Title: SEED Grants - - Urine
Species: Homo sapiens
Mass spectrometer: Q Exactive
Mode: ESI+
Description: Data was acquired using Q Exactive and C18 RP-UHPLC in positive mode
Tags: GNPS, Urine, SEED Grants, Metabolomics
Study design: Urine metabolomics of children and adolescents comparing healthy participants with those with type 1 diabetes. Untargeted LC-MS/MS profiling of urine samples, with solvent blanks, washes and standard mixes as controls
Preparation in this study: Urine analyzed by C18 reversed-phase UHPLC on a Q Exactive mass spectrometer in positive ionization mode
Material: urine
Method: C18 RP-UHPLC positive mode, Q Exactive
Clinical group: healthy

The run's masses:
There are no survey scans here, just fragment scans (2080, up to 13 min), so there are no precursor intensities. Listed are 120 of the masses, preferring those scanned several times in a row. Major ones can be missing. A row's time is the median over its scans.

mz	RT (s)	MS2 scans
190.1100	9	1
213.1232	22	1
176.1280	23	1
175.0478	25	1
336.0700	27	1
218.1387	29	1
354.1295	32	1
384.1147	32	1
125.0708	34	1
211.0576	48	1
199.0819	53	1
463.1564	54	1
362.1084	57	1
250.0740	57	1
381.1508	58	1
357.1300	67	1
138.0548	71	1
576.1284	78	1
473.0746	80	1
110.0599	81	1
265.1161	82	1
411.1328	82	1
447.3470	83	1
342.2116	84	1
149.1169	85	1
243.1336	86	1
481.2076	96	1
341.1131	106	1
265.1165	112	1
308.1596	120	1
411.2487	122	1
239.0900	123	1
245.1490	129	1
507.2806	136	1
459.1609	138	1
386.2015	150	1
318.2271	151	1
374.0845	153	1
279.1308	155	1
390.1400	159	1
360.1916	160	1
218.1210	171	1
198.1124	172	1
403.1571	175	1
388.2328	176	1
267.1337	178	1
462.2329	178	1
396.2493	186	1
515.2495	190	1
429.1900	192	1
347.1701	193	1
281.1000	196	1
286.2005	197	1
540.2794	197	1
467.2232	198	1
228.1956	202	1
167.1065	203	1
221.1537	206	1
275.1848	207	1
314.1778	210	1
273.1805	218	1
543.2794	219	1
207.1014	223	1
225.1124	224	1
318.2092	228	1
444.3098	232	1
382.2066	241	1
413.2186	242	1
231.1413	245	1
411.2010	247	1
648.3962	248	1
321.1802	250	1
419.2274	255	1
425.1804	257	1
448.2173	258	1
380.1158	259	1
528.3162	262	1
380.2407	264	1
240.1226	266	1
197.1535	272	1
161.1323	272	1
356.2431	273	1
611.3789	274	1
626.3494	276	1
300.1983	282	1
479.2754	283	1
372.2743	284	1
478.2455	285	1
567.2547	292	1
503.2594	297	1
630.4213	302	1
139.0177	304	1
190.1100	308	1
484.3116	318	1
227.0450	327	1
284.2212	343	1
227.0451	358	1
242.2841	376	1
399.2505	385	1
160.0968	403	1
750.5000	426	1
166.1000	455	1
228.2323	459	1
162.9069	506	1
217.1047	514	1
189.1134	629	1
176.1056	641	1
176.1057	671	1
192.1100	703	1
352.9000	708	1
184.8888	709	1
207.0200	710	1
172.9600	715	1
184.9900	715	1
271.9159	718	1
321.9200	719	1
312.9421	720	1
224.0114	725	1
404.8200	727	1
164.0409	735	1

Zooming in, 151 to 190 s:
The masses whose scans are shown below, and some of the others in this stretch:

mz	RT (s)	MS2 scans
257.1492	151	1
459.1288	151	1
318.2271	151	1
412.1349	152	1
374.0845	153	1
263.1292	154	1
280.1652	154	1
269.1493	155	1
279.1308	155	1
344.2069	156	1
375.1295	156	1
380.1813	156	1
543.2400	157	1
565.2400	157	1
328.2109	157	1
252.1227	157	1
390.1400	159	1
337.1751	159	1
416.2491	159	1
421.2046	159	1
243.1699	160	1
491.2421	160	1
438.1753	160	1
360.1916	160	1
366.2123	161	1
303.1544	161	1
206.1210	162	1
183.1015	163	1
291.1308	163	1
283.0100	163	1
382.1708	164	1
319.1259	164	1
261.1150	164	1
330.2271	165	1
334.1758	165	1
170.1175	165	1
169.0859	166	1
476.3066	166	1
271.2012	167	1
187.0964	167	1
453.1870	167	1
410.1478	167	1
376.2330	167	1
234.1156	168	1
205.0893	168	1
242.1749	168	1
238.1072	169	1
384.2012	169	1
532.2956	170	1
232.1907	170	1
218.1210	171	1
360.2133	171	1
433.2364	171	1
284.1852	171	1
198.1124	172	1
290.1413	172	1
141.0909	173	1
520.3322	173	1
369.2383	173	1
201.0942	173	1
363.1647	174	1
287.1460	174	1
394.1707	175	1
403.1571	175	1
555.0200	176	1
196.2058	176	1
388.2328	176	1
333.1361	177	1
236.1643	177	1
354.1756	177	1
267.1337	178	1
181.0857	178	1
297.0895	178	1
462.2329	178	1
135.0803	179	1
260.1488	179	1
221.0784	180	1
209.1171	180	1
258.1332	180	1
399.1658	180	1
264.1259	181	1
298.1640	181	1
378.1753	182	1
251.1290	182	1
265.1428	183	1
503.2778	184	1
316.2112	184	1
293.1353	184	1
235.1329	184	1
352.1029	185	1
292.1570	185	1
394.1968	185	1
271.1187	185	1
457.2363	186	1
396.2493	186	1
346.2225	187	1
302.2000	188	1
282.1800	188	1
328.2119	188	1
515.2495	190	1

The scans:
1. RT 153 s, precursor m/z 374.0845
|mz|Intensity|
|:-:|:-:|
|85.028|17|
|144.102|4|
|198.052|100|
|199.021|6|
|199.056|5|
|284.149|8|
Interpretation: Likely formula C16H17NO8 ([M+Na]+, ion C16H17NNaO8+). This ion alone may not settle the call.
Peak assignments:
85.028 C4H5O2+
198.052 C10H9NNaO2+
199.021 C6H8NaO6+

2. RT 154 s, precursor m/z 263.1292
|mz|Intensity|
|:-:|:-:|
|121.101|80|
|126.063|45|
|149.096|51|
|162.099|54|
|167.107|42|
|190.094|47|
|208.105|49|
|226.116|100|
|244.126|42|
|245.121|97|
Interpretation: Low-mass fragments fit 149.096 C10H13O+, 121.101 C9H13+.

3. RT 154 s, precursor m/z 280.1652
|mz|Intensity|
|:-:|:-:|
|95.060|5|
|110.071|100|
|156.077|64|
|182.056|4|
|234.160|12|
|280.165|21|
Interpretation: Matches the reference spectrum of FA 8:1 amide of histidine: C14H21N3O3, ion [M+H]+. (N-acyl amide).
Peak assignments:
95.060 C5H7N2+
110.071 C5H8N3+
156.077 C6H10N3O2+
182.056 C7H8N3O3+
234.160 C13H20N3O+
280.165 precursor

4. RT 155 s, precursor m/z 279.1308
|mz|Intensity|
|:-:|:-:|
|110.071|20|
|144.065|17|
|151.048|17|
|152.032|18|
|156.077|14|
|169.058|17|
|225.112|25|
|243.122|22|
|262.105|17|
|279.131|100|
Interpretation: Likely formula C12H20N2O4 ([M+Na]+, ion C12H20N2NaO4+). Class: Carboxylic acids and derivatives.
Peak assignments:
144.065 C6H10NO3+
151.048 C5H8N2NaO2+
152.032 C5H7NNaO3+
169.058 C5H10N2NaO3+
225.112 C12H17O4+
262.105 C12H17NNaO4+
279.131 precursor

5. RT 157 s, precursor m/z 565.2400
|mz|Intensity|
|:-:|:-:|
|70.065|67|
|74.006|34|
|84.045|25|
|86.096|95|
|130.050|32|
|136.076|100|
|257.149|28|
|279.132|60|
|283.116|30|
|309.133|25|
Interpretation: Low-mass fragments fit 136.076 C8H10NO+, 130.050 C5H8NO3+, 86.096 C5H12N+, 84.045 C4H6NO+, 70.065 C4H8N+.

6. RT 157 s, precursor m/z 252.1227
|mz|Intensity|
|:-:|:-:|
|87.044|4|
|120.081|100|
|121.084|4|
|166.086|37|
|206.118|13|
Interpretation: Likely formula C13H17NO4 ([M+H]+, ion C13H18NO4+). Class: Carboxylic acids and derivatives.
Peak assignments:
87.044 C4H7O2+
120.081 C8H10N+
166.086 C9H12NO2+
206.118 C12H16NO2+

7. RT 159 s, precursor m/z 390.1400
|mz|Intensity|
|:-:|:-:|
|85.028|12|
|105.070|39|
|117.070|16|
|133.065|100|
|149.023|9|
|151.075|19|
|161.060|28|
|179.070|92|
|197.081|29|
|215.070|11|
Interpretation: Likely formula C16H20O10 ([M+NH4]+, ion C16H24NO10+).
Peak assignments:
85.028 C4H5O2+
105.070 C8H9+
117.070 C9H9+
133.065 C9H9O+
149.023 C8H5O3+
151.075 C9H11O2+
161.060 C10H9O2+
179.070 C10H11O3+
197.081 C10H13O4+
215.070 C13H11O3+

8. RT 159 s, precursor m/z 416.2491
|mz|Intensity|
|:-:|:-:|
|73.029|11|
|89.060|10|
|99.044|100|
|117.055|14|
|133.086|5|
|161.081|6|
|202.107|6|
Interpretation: Likely formula C17H34O10 ([M+NH4]+, ion C17H38NO10+).
Candidates for C17H34O10 [M+NH4]+, with the chance of each:
O=C(O)CCOCCOCCOCCOCCOCCOCCOCCO 0.26
O=C(CCOCCOCCOCCOCCOCCOCCO)OCCO (in silico) 0.05
O=C(CCOCCOCCOCCOCCO)OCCOCCOCCO (in silico) 0.03
none of these 0.66
Peak assignments:
73.029 C3H5O2+
89.060 C4H9O2+
99.044 C5H7O2+
117.055 C5H9O3+
133.086 C6H13O3+
161.081 C7H13O4+
202.107 C9H16NO4+

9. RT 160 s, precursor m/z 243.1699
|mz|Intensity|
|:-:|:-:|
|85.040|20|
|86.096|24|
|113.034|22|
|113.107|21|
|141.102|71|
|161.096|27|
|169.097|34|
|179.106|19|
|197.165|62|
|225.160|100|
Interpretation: Likely formula C12H22N2O3 ([M+H]+, ion C12H23N2O3+).
Peak assignments:
85.040 C3H5N2O+
86.096 C5H12N+
113.034 C4H5N2O2+
113.107 C6H13N2+
141.102 C7H13N2O+
161.096 C11H13O+
169.097 C8H13N2O2+
179.106 C11H15O2+
197.165 C11H21N2O+
225.160 C12H21N2O2+

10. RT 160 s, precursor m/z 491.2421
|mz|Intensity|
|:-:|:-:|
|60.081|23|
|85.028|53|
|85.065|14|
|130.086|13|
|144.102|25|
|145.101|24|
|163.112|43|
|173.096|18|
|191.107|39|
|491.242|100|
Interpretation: Low-mass fragments fit 163.112 C11H15O+, 145.101 C11H13+, 144.102 C7H14NO2+, 130.086 C6H12NO2+, 85.065 C5H9O+, 85.028 C4H5O2+, 60.081 C3H10N+. Candidate ion formulas, none certain: C22H39N2O8S+, score 0.12.

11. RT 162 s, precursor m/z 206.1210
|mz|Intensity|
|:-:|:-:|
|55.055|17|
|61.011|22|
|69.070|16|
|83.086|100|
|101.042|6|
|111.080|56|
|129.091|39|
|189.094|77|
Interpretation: Best ion formula, uncertain: C9H20NO2S+.
Peak assignments:
55.055 C4H7+
61.011 C2H5S+
69.070 C5H9+
83.086 C6H11+
101.042 C5H9S+
111.080 C7H11O+
129.091 C7H13O2+
189.094 C9H17O2S+

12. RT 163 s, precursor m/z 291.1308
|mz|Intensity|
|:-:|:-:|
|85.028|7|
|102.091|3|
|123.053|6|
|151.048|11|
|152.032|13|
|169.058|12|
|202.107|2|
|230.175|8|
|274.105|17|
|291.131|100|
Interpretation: Likely formula C13H20N2O4 ([M+Na]+, ion C13H20N2NaO4+). Class: Carboxylic acids and derivatives.
Peak assignments:
85.028 C4H5O2+
102.091 C5H12NO+
123.053 C4H8N2NaO+
151.048 C5H8N2NaO2+
152.032 C5H7NNaO3+
169.058 C5H10N2NaO3+
202.107 C9H16NO4+
274.105 C13H17NNaO4+
291.131 precursor

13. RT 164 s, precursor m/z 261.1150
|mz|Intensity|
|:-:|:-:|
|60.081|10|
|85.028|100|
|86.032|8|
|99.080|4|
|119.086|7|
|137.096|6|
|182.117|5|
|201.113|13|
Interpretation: Ion formula C12H21O4S+; adduct and structure open. This ion alone may not settle the call.
Peak assignments:
85.028 C4H5O2+
99.080 C6H11O+
119.086 C9H11+
137.096 C9H13O+
201.113 C10H17O4+

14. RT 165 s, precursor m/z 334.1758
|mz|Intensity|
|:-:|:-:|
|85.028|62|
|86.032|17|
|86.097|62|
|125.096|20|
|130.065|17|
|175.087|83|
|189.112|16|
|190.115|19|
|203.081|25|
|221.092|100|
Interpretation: Likely formula C17H23N3O4 ([M+H]+, ion C17H24N3O4+).
Candidates for C17H23N3O4 [M+H]+, with the chance of each:
CC(C)CC(N)C(=O)NC(CC1C(=O)Nc2ccccc21)C(=O)O (in silico) 0.11
none of these 0.89
Peak assignments:
85.028 C4H5O2+
86.097 C5H12N+
125.096 C8H13O+
130.065 C9H8N+
175.087 C10H11N2O+
189.112 C9H17O4+
203.081 C11H11N2O2+
221.092 C11H13N2O3+

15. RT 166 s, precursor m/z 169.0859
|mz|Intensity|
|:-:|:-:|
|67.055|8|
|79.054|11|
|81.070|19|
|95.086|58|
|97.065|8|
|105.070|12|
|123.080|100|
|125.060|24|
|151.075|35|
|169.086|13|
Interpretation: Level 3: related to the [M+H]+ ion of Terrein, CCCC1CC(=O)C(=O)C1=O, with +CH2 (+14.0157 Da). That gives C9H12O3 ([M+H]+). Suggests one more CH2 (methylated form or homolog). The scaffold is a hypothesis.
Peak assignments:
67.055 C5H7+
79.054 C6H7+
81.070 C6H9+
95.086 C7H11+
97.065 C6H9O+
105.070 C8H9+
123.080 C8H11O+
125.060 C7H9O2+
151.075 C9H11O2+
169.086 precursor

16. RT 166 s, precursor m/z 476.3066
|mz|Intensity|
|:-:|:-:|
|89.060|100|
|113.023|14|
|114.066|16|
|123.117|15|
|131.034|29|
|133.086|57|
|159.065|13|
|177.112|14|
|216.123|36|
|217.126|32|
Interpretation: Best ion formula, uncertain: C20H46NO11+. Class: Organooxygen compounds.
Peak assignments:
89.060 C4H9O2+
113.023 C5H5O3+
123.117 C9H15+
131.034 C5H7O4+
133.086 C6H13O3+
159.065 C7H11O4+
177.112 C8H17O4+
216.123 C10H18NO4+

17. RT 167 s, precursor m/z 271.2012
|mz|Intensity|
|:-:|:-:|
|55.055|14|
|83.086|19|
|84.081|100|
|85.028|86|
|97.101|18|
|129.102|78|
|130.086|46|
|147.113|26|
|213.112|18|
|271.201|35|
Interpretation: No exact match. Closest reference: 3-hydroxylauroyl lysine, CCCCCCCCCC(O)CC(=O)NC(CCCCN)C(=O)O ([M+H-H2O]+ 327.2642), shifted by -56.0626 (-C4H8). Ion formula C14H27N2O3+. Treat the relationship as a lead only.
Peak assignments:
55.055 C4H7+
83.086 C6H11+
84.081 C5H10N+
97.101 C7H13+
129.102 C6H13N2O+
130.086 C6H12NO2+
147.113 C6H15N2O2+
271.201 precursor

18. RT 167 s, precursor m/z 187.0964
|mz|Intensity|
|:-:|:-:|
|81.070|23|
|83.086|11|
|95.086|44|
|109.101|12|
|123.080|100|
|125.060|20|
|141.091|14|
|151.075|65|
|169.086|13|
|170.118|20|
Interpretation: Ion formula C9H15O4+; adduct and structure open.
Peak assignments:
81.070 C6H9+
83.086 C6H11+
95.086 C7H11+
109.101 C8H13+
123.080 C8H11O+
125.060 C7H9O2+
141.091 C8H13O2+
151.075 C9H11O2+
169.086 C9H13O3+

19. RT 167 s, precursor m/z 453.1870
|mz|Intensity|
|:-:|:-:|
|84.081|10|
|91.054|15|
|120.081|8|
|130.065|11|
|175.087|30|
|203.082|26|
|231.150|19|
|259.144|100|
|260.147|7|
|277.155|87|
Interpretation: Best ion formula, uncertain: C21H29N2O9+.
Peak assignments:
84.081 C5H10N+
91.054 C7H7+
120.081 C8H10N+
130.065 C9H8N+
175.087 C10H11N2O+
203.082 C11H11N2O2+
259.144 C15H19N2O2+
277.155 C15H21N2O3+

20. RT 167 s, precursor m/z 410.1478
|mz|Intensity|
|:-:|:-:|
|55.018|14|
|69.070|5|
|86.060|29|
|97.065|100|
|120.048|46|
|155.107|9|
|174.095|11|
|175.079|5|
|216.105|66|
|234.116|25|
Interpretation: Likely formula C16H27NO9S ([M+H]+, ion C16H28NO9S+). Class: Fatty Acyls.
Peak assignments:
55.018 C3H3O+
69.070 C5H9+
86.060 C4H8NO+
97.065 C6H9O+
120.048 C4H10NOS+
155.107 C9H15O2+
174.095 C8H16NOS+
175.079 C8H15O2S+
216.105 C10H18NO2S+
234.116 C10H20NO3S+

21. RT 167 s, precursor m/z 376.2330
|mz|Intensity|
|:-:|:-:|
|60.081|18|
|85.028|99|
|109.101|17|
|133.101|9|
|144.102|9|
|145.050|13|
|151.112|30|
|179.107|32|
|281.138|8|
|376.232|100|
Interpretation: A weak lead: CAR 11:1;O3, C18H33NO7, [M+H]+.
Peak assignments:
60.081 C3H10N+
85.028 C4H5O2+
109.101 C8H13+
133.101 C10H13+
144.102 C7H14NO2+
145.050 C6H9O4+
151.112 C10H15O+
179.107 C11H15O2+
281.138 C15H21O5+
376.232 precursor

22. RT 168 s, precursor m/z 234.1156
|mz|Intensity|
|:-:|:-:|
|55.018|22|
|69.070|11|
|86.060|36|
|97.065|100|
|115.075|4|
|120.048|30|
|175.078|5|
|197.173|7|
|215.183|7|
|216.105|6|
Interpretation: Ion formula C10H20NO3S+; adduct and structure open. Class: Fatty Acyls.
Peak assignments:
55.018 C3H3O+
69.070 C5H9+
86.060 C4H8NO+
97.065 C6H9O+
115.075 C6H11O2+
120.048 C4H10NOS+
175.078 C8H15O2S+
216.105 C10H18NO2S+

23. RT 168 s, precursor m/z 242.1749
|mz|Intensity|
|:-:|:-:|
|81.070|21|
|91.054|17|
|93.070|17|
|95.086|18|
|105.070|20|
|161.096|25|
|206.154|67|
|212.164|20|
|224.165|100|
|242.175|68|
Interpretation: Ion formula C13H24NO3+; adduct and structure open.
Peak assignments:
81.070 C6H9+
91.054 C7H7+
93.070 C7H9+
95.086 C7H11+
105.070 C8H9+
161.096 C11H13O+
206.154 C13H20NO+
212.164 C12H22NO2+
224.165 C13H22NO2+
242.175 precursor

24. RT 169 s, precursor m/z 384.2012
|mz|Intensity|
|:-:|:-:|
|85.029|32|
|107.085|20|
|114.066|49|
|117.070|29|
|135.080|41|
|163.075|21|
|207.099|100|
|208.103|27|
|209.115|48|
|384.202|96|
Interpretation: Likely formula C19H29NO7 ([M+H]+, ion C19H30NO7+).

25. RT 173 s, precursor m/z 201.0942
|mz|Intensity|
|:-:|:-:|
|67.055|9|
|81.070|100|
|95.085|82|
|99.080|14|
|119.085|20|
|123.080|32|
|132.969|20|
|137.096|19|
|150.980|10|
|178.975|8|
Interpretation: Ion formula C10H17O2S+; adduct and structure open.
Peak assignments:
67.055 C5H7+
81.070 C6H9+
95.085 C7H11+
99.080 C6H11O+
119.085 C9H11+
123.080 C8H11O+
137.096 C9H13O+

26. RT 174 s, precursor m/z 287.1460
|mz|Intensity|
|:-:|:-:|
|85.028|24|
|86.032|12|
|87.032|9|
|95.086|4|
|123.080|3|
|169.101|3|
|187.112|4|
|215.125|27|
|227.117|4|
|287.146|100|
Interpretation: Likely formula C12H24O6 ([M+Na]+, ion C12H24NaO6+).
Candidates for C12H24O6 [M+Na]+, with the chance of each:
3-[2-[2-(2-propoxyethoxy)ethoxy]ethoxy]propanoic acid, CCCOCCOCCOCCOCCC(=O)O 0.11
2-hexoxy-6-(hydroxymethyl)oxane-3,4,5-triol, CCCCCCOC1OC(CO)C(O)C(O)C1O 0.04
none of these 0.85
Peak assignments:
85.028 C4H5O2+
95.086 C7H11+
123.080 C8H11O+
215.125 C9H20NaO4+
287.146 precursor

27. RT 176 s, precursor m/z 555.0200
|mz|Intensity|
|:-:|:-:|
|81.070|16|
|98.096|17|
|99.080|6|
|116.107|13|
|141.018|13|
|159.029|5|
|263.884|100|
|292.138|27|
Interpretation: Low-mass fragments fit 159.029 C6H7O5+, 116.107 C6H14NO+, 99.080 C6H11O+, 98.096 C6H12N+, 81.070 C6H9+.

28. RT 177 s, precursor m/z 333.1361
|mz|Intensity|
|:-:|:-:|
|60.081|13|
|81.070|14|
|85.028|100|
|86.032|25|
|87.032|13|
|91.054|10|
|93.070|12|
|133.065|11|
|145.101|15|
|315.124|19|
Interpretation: Candidate ion formulas, none certain: C18H22ClN2O2+, score 0.69; C17H22N2O3P+, score 0.09. Top candidate: [M+H]+ of C18H21ClN2O2. Assuming C18H22ClN2O2+: fragments: 145.101 C11H13+, 133.065 C9H9O+, 93.070 C7H9+, 91.054 C7H7+, 85.028 C4H5O2+, 81.070 C6H9+, 60.081 C3H10N+.

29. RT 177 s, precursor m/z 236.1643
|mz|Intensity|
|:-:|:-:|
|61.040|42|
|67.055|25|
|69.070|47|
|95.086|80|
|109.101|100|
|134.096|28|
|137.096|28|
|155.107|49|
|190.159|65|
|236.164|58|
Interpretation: Likely formula C14H21NO2 ([M+H]+, ion C14H22NO2+). Class: Carboxylic acids and derivatives.
Candidates for C14H21NO2 [M+H]+, with the chance of each:
2-(pentylamino)-3-phenylpropanoic acid, CCCCCNC(Cc1ccccc1)C(=O)O 0.35
2-(3-methylbutylamino)-3-phenylpropanoic acid, CC(C)CCNC(Cc1ccccc1)C(=O)O 0.17
none of these 0.48
Peak assignments:
67.055 C5H7+
69.070 C5H9+
95.086 C7H11+
109.101 C8H13+
134.096 C9H12N+
137.096 C9H13O+
155.107 C9H15O2+
190.159 C13H20N+
236.164 precursor

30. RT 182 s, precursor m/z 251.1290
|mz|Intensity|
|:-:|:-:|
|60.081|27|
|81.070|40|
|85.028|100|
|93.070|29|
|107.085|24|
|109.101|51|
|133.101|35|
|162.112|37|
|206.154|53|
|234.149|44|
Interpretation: Low-mass fragments fit 133.101 C10H13+, 109.101 C8H13+, 107.085 C8H11+, 93.070 C7H9+, 85.028 C4H5O2+, 81.070 C6H9+, 60.081 C3H10N+.

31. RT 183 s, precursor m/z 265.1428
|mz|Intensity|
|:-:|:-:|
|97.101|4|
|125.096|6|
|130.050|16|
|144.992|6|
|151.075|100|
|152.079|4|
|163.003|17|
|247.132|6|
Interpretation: [M+H]+ of C15H20O4; a weak lead is Gamma-CEHC, Cc1c(O)cc2c(c1C)OC(C)(CCC(=O)O)CC2 or something close to it.
Candidates for C15H20O4 [M+H]+, with the chance of each:
Gamma-CEHC, Cc1c(O)cc2c(c1C)OC(C)(CCC(=O)O)CC2 0.18
Cc1cc(O)c(C)c2c1OC(C)(CCC(=O)O)CC2 0.12
none of these 0.70
Peak assignments:
97.101 C7H13+
125.096 C8H13O+
151.075 C9H11O2+
247.132 C15H19O3+

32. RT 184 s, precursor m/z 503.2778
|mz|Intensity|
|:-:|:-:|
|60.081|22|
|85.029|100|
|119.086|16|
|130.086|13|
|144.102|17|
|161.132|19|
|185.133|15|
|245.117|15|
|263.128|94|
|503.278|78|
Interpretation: Low-mass fragments fit 161.132 C12H17+, 144.102 C7H14NO2+, 130.086 C6H12NO2+, 119.086 C9H11+, 85.029 C4H5O2+, 60.081 C3H10N+. Candidate ion formulas, none certain: C24H43N2O7S+, score 0.20.

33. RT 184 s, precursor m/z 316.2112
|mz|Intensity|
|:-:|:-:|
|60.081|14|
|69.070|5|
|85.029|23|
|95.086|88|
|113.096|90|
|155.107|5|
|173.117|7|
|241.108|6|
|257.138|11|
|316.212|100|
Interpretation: Likely formula C16H29NO5 ([M+H]+, ion C16H30NO5+).
Peak assignments:
60.081 C3H10N+
69.070 C5H9+
85.029 C4H5O2+
95.086 C7H11+
113.096 C7H13O+
155.107 C9H15O2+
173.117 C9H17O3+
257.138 C13H21O5+
316.212 precursor

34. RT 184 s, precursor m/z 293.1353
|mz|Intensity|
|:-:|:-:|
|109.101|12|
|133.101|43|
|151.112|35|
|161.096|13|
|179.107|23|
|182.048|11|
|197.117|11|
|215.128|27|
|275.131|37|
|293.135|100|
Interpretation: Low-mass fragments fit 151.112 C10H15O+, 133.101 C10H13+, 109.101 C8H13+.

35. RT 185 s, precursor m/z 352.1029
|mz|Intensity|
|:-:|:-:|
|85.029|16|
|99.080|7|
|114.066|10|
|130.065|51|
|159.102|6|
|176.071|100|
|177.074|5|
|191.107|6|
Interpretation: Mass differences fit C6H8O6 to 176.071. Candidate ion formulas, none certain: C16H18NO8+, score 0.82. Assuming C16H18NO8+: fragments: 191.107 C12H15O2+, 176.071 C10H10NO2+, 99.080 C6H11O+, 85.029 C4H5O2+. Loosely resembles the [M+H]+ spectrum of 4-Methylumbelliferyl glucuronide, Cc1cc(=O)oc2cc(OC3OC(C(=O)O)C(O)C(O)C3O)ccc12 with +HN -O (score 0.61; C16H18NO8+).

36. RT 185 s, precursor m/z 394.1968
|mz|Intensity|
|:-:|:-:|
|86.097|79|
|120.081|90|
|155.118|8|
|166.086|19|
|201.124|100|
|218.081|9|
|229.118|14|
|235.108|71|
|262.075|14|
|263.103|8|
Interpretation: [M+H]+ of C19H27N3O6; a weak lead is Leu-Phe-Asp, CC(C)CC(N)C(=O)NC(Cc1ccccc1)C(=O)NC(CC(=O)O)C(=O)O or something close to it.
Peak assignments:
86.097 C5H12N+
120.081 C8H10N+
155.118 C8H15N2O+
166.086 C9H12NO2+
201.124 C9H17N2O3+
218.081 C12H12NO3+
229.118 C10H17N2O4+
235.108 C12H15N2O3+
263.103 C13H15N2O4+

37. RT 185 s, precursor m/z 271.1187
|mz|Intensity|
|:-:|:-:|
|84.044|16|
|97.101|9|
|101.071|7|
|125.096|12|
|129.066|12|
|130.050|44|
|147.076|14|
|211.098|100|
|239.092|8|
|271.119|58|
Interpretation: Best ion formula, uncertain: C13H19O6+. This ion alone may not settle the call.

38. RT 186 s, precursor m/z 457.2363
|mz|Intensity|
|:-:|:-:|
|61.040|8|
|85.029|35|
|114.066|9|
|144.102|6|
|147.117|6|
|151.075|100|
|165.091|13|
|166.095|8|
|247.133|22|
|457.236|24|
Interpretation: Low-mass fragments fit 147.117 C11H15+, 144.102 C7H14NO2+, 114.066 C4H8N3O+, 85.029 C4H5O2+. Candidate ion formulas, none certain: C22H37N2O6S+, score 0.23.

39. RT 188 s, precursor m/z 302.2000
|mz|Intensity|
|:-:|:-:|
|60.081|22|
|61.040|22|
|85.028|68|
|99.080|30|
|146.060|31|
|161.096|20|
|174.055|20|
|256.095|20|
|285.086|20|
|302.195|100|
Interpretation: Low-mass fragments fit 99.080 C6H11O+, 85.028 C4H5O2+, 60.081 C3H10N+.

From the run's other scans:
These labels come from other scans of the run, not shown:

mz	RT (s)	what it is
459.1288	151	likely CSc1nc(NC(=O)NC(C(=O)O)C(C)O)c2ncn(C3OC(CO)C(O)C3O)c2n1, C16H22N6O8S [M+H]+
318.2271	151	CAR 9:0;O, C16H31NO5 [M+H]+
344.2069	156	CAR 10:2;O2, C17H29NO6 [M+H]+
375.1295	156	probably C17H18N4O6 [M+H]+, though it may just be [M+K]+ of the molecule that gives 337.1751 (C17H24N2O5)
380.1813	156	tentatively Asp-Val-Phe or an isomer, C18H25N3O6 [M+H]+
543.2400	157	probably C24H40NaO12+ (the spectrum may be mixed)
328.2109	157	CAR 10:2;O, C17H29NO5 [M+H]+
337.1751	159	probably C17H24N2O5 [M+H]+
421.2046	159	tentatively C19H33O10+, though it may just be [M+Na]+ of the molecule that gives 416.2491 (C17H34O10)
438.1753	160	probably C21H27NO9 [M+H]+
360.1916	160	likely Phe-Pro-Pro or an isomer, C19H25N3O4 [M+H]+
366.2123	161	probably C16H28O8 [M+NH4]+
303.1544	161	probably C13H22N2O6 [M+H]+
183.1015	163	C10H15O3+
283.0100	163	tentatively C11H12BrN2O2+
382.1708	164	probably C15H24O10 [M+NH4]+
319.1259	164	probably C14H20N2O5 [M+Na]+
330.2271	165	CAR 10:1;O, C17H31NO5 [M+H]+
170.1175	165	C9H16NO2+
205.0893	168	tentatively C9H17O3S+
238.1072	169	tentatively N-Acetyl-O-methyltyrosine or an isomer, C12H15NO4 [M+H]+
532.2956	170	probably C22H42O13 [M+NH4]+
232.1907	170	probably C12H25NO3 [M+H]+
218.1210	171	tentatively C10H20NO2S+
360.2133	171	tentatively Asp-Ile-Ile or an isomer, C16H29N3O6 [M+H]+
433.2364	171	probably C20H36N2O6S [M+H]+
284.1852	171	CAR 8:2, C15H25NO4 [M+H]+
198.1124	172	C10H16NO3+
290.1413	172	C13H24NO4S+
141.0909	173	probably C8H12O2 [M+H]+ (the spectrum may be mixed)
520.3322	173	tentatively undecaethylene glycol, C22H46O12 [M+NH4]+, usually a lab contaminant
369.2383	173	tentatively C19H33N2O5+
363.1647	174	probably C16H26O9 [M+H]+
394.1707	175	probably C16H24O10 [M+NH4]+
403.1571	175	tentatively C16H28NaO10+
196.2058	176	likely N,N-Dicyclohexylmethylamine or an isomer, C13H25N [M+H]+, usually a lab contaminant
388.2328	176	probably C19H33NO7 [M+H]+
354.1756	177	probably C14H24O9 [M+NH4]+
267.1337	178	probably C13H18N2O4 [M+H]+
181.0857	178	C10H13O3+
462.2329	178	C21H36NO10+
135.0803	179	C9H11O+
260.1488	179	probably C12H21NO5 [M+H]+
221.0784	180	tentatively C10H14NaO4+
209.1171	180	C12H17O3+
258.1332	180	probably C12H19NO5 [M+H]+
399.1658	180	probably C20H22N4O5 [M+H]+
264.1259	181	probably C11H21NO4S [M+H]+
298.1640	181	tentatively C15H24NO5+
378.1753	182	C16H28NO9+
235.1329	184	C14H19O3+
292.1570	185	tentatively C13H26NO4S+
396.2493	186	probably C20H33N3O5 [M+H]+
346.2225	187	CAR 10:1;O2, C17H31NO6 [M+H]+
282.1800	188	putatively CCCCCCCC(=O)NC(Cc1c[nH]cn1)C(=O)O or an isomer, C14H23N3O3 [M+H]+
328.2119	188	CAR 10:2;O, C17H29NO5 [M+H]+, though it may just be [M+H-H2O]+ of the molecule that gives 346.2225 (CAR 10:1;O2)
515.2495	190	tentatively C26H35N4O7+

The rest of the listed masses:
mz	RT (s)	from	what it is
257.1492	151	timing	probably [M+H]+ of the molecule that gives 279.1308 (C12H20N2O4)
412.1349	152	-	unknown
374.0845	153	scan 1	probably C16H17NO8 [M+Na]+
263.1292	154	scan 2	unknown
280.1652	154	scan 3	putatively FA 8:1 amide of histidine, C14H21N3O3 [M+H]+
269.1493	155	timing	probably [M+NH4]+ of the molecule that gives 252.1227 (C13H17NO4)
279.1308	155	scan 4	probably C12H20N2O4 [M+Na]+
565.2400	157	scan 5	unknown
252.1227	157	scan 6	probably C13H17NO4 [M+H]+
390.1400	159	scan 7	probably C16H20O10 [M+NH4]+
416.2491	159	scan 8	probably C17H34O10 [M+NH4]+
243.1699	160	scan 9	probably C12H22N2O3 [M+H]+
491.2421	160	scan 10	unknown
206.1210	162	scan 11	tentatively C9H20NO2S+
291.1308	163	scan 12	probably C13H20N2O4 [M+Na]+
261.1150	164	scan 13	probably C12H21O4S+
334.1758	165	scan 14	probably C17H23N3O4 [M+H]+
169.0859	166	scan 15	probably C9H12O3 [M+H]+
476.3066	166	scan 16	tentatively C20H46NO11+
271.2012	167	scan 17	C14H27N2O3+
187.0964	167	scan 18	C9H15O4+
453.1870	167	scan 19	tentatively C21H29N2O9+
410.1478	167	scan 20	probably C16H27NO9S [M+H]+
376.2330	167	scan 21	tentatively CAR 11:1;O3, C18H33NO7 [M+H]+
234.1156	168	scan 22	C10H20NO3S+
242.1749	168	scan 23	C13H24NO3+
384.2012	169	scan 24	probably C19H29NO7 [M+H]+
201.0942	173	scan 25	C10H17O2S+
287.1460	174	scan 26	probably C12H24O6 [M+Na]+
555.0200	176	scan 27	unknown
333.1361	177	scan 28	unknown
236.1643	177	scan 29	probably C14H21NO2 [M+H]+
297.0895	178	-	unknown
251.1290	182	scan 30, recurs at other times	unknown (perhaps background, or a peak's tail)
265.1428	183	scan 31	tentatively Gamma-CEHC or an isomer, C15H20O4 [M+H]+
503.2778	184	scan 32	unknown
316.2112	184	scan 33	probably C16H29NO5 [M+H]+
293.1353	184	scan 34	unknown
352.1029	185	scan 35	unknown
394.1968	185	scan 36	tentatively Leu-Phe-Asp or an isomer, C19H27N3O6 [M+H]+
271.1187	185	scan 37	tentatively C13H19O6+
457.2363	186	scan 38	unknown
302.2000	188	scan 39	unknown

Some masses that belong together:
- At 155 s, 2 masses probably come from one molecule, C12H20N2O4: 279.1308 [M+Na]+ and 257.1492 [M+H]+.
- At 157 s, 2 masses probably come from one molecule, C13H17NO4: 252.1227 [M+H]+ and 269.1493 [M+NH4]+.